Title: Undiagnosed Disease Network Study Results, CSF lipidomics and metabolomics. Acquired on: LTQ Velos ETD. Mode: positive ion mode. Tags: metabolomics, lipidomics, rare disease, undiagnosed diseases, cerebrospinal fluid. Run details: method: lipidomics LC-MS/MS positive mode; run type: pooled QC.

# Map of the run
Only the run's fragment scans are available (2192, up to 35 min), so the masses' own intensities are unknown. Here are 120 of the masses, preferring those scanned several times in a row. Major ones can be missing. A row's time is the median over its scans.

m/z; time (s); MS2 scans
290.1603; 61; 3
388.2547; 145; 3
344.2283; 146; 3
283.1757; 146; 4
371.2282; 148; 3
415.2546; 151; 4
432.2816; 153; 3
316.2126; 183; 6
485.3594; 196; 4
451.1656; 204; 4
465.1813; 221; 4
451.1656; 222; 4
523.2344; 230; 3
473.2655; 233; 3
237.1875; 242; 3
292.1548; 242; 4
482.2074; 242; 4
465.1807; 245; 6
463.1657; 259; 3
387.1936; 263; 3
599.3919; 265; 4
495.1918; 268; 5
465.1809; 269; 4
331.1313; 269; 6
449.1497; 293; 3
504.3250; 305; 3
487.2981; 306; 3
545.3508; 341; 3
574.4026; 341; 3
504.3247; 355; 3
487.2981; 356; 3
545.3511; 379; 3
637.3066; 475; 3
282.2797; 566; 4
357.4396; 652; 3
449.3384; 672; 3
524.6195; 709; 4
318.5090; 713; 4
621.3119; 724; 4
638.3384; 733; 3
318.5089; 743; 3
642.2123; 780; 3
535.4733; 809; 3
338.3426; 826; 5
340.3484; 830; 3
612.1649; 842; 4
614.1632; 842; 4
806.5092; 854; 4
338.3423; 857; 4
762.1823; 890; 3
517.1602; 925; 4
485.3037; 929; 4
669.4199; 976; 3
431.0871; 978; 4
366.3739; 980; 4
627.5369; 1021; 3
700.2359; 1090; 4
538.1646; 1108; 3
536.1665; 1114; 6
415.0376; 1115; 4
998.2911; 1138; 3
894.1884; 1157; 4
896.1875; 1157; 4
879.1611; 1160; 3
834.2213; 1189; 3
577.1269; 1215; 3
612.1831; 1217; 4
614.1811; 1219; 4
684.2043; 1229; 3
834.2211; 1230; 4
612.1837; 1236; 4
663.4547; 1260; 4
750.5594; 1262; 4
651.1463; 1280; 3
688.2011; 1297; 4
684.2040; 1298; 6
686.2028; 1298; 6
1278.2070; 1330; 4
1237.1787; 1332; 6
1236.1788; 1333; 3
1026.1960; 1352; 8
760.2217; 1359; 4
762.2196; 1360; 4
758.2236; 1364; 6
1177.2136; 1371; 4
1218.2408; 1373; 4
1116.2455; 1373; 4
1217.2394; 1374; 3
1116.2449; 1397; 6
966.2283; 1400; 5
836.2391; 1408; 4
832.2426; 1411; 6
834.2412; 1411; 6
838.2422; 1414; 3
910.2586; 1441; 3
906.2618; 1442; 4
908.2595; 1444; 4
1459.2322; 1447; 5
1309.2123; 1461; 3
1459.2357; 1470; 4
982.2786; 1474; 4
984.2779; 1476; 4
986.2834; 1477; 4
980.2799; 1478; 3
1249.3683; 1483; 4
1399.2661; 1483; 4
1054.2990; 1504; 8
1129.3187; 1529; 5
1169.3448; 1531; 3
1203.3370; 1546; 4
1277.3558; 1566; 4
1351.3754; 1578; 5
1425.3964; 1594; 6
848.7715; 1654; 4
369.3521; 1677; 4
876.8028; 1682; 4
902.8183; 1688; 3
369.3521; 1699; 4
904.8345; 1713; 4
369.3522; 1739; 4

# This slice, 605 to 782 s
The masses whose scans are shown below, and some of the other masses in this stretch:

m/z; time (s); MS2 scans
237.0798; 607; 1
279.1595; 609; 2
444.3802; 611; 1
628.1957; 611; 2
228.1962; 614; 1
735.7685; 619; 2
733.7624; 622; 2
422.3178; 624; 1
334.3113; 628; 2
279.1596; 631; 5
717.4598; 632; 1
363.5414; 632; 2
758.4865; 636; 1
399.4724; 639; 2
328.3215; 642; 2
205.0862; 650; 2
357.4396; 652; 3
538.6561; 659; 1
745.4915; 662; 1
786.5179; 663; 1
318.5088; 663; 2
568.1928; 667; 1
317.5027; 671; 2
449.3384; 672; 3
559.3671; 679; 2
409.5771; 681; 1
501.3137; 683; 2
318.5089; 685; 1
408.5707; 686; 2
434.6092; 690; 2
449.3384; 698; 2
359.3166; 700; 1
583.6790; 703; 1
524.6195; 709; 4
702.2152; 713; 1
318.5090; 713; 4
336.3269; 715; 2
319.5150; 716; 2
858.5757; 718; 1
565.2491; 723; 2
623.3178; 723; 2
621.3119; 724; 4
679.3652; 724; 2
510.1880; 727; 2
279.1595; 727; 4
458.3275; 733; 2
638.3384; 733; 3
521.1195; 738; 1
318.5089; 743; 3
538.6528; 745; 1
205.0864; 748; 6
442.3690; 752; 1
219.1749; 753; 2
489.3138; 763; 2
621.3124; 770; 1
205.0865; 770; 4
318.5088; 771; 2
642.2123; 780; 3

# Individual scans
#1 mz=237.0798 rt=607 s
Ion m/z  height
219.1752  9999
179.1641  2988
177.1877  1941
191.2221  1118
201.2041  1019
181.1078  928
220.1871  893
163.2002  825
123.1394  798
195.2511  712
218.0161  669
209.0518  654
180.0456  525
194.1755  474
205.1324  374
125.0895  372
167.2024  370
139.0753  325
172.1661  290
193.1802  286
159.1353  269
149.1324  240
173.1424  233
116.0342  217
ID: Ion formula probably C12H14ClN2O+. A better scan would help confirm this. Much of the strong signal is not assigned to this ion.

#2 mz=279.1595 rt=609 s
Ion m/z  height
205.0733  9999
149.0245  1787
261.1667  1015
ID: Likely formula C16H22O4 ([M+H]+, ion C16H23O4+). Much of the strong signal is not assigned to this ion.

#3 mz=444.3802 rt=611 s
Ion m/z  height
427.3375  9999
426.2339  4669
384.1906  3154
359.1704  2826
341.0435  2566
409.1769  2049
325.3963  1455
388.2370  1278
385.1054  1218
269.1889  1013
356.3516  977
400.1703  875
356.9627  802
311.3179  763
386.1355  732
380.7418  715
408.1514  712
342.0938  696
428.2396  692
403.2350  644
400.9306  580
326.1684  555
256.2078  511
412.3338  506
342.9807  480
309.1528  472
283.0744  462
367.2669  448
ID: Likely siloxane background ion. A better scan would help confirm this.

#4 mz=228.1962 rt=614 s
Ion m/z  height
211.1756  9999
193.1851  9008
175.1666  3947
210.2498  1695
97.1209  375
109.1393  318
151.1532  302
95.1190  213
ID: Composition C13H26NO2+; not identified further. A better scan would help confirm this. Much of the strong signal is not assigned to this ion.

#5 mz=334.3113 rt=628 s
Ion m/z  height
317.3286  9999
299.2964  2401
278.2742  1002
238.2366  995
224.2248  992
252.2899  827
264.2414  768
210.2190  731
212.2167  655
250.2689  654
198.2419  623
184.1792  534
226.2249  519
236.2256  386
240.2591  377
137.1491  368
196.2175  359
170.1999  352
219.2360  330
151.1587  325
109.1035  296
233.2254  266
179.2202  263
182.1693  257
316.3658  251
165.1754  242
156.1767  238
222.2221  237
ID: Composition C22H40NO+; not identified further. A better scan would help confirm this. Much of the strong signal is not assigned to this ion.

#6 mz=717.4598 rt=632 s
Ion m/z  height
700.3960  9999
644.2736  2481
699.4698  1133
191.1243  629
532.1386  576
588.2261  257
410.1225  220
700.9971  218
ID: Ion formula probably C42H61N4O6+. A better scan would help confirm this. Much of the strong signal is not assigned to this ion.

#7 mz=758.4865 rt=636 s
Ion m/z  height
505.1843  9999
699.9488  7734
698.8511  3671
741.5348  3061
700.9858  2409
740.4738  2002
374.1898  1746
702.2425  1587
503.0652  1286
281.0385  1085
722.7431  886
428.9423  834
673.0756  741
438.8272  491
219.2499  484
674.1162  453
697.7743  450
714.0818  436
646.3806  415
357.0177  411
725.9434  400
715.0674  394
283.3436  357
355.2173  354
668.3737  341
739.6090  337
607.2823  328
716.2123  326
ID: Ion formula probably C44H64N5O6+. Another ion of the same compound would help confirm this.

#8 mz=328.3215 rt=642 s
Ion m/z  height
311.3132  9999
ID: Composition C20H42NO2+; not identified further. A better scan would help confirm this. Much of the strong signal is not assigned to this ion.

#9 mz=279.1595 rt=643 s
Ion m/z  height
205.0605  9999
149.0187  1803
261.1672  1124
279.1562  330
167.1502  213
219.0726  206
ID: Ion formula probably C16H23O4+. Much of the strong signal is not assigned to this ion.

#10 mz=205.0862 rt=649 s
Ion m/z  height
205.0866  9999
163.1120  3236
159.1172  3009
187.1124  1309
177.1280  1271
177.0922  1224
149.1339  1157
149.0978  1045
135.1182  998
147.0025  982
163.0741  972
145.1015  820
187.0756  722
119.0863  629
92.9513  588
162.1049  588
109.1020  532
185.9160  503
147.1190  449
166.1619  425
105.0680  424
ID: Ion formula probably C12H13O3+. A better scan would help confirm this.

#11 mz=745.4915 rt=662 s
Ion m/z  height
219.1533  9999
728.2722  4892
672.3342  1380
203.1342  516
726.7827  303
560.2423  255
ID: Ion formula probably C44H65N4O6+. Another ion of the same compound would help confirm this. Much of the strong signal is not assigned to this ion.

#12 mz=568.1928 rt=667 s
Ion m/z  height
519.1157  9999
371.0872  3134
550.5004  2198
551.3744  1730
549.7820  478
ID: Likely siloxane background ion. A better scan would help confirm this.

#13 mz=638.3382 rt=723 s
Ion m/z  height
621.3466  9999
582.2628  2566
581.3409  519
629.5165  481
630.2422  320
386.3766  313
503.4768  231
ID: Ion formula probably C33H54NO7P2+. Another ion of the same compound would help confirm this. Much of the strong signal is not assigned to this ion.

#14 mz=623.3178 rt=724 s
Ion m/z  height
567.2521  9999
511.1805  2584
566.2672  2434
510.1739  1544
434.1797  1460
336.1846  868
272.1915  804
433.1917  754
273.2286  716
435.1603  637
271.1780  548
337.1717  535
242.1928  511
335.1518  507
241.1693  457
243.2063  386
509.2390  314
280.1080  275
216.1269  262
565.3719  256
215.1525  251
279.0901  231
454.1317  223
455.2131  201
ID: Ion formula probably C33H51O7P2+. What was isolated is the M+2 isotope of that ion.

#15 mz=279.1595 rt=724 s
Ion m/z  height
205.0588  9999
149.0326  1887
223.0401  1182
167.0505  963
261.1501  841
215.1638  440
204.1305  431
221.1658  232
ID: Composition C16H23O4+; not identified further. A better scan would help confirm this. Much of the strong signal is not assigned to this ion.

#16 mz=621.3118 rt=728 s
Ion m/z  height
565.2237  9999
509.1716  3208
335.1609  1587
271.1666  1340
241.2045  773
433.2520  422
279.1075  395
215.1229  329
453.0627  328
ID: Composition C33H51O7P2+; not identified further. A better scan would help confirm this. Much of the strong signal is not assigned to this ion.

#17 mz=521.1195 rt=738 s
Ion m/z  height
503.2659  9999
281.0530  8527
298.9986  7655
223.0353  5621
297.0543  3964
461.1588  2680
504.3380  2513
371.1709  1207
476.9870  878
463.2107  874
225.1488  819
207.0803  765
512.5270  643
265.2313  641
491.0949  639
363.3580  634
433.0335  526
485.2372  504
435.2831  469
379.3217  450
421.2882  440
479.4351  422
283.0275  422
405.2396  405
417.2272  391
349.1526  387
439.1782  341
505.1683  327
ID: Likely siloxane background ion. A better scan would help confirm this.

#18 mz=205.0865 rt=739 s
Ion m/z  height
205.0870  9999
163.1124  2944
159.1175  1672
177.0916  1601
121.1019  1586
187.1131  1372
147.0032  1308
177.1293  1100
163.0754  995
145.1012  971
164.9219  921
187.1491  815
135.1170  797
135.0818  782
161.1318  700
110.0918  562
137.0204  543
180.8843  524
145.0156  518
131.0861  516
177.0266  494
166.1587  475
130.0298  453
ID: Ion formula probably C12H13O3+. A better scan would help confirm this.

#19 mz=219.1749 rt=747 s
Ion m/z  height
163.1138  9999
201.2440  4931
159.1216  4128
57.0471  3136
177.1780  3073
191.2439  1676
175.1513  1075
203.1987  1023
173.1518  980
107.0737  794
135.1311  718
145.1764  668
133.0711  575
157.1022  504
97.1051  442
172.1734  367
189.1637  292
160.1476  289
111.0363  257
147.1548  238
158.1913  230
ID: Composition C15H23O+; not identified further. A better scan would help confirm this.

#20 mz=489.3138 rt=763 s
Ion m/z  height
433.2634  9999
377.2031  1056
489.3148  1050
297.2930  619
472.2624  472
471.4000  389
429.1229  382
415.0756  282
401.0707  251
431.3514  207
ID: Composition C29H46O4P+; not identified further. A better scan would help confirm this.

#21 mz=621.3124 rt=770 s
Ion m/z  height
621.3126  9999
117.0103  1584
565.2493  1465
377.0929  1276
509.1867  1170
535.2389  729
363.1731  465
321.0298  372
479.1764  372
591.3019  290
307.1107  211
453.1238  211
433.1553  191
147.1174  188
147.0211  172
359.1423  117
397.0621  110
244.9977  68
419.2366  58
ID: Likely formula C33H50O7P2 ([M+H]+, ion C33H51O7P2+). A better scan would help confirm this.
Possible structures for C33H50O7P2 [M+H]+ (probability): CC(C)(C)c1ccc(OP2OCC3(CO2)COP(=O)(Oc2ccc(C(C)(C)C)cc2C(C)(C)C)OC3)c(C(C)(C)C)c1: 0.29; CC(C)(C)c1ccc(OP2(=O)OCC3(CO2)COP(=O)(c2ccc(C(C)(C)C)cc2C(C)(C)C)OC3)c(C(C)(C)C)c1 (in silico): 0.03; not listed: 0.68
Annotated peaks: 147.0211 C5H8O3P+; 147.1174 C11H15+; 244.9977 C5H11O7P2+; 307.1107 C16H20O4P+; 321.0298 C11H15O7P2+; 359.1423 C20H24O4P+; 363.1731 C20H28O4P+; 377.0929 C15H23O7P2+; 397.0621 C17H19O7P2+; 433.1553 C19H31O7P2+ (loss of C14H20); 453.1238 C21H27O7P2+ (loss of C12H24); 479.1764 C24H33O6P2+ (loss of C9H18O); 509.1867 C25H35O7P2+ (loss of C8H16); 535.2389 C28H41O6P2+ (loss of C5H10O); 565.2493 C29H43O7P2+ (loss of C4H8); 591.3019 C32H49O6P2+ (loss of CH2O); 621.3126 C33H51O7P2+ (precursor)

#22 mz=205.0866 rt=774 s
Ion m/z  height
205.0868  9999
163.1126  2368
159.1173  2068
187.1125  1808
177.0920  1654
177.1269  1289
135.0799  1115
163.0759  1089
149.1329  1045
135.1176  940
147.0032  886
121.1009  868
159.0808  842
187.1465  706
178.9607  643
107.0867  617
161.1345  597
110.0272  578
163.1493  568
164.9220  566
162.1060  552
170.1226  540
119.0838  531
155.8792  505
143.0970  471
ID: Ion formula probably C12H13O3+. A better scan would help confirm this.

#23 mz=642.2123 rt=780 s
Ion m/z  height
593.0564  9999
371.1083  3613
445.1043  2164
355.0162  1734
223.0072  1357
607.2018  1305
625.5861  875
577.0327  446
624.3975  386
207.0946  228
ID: Likely siloxane background ion. A better scan would help confirm this.

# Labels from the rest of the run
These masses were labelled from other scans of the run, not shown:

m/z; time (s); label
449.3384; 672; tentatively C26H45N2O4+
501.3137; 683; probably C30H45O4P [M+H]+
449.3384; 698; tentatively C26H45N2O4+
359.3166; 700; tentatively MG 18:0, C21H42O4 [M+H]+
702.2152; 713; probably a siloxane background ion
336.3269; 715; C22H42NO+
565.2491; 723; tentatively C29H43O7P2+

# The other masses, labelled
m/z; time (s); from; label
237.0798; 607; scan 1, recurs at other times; tentatively C12H14ClN2O+ (the spectrum may be mixed) (perhaps background, or a peak's tail)
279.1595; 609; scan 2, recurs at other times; probably C16H22O4 [M+H]+ (the spectrum may be mixed) (perhaps background, or a peak's tail)
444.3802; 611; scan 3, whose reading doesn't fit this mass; unassigned
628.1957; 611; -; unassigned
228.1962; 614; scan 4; probably C13H26NO2+ (the spectrum may be mixed)
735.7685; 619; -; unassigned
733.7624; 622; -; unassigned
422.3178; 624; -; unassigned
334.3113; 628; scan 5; probably C22H40NO+ (the spectrum may be mixed)
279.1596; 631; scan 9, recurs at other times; tentatively C16H23O4+ (the spectrum may be mixed) (perhaps background, or a peak's tail)
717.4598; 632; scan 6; tentatively C42H61N4O6+ (the spectrum may be mixed)
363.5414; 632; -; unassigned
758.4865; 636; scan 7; tentatively C44H64N5O6+
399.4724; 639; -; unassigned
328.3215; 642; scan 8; probably C20H42NO2+ (the spectrum may be mixed)
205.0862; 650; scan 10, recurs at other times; tentatively C12H13O3+ (perhaps background, or a peak's tail)
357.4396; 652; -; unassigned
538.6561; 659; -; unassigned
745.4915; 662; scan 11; tentatively C44H65N4O6+ (the spectrum may be mixed)
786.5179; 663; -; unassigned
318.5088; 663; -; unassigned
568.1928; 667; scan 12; probably a siloxane background ion
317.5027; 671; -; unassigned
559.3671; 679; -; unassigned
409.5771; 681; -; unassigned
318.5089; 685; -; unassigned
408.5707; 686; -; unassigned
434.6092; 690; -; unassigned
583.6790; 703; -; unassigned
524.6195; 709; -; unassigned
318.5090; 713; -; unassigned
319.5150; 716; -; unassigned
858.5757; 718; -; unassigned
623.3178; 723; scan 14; perhaps an isotope peak of C33H51O7P2+
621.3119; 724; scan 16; probably C33H51O7P2+ (the spectrum may be mixed)
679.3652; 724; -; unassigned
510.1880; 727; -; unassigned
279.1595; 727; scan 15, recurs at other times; probably C16H23O4+ (the spectrum may be mixed) (perhaps background, or a peak's tail)
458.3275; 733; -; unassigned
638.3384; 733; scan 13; tentatively C33H54NO7P2+ (the spectrum may be mixed)
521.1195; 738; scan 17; probably a siloxane background ion
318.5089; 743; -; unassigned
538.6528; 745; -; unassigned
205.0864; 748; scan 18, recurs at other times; tentatively C12H13O3+ (perhaps background, or a peak's tail)
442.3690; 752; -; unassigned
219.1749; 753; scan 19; probably C15H23O+
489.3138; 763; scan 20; probably C29H46O4P+
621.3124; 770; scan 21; probably C33H50O7P2 [M+H]+
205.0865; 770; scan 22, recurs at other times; tentatively C12H13O3+ (perhaps background, or a peak's tail)
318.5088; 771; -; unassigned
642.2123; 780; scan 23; probably a siloxane background ion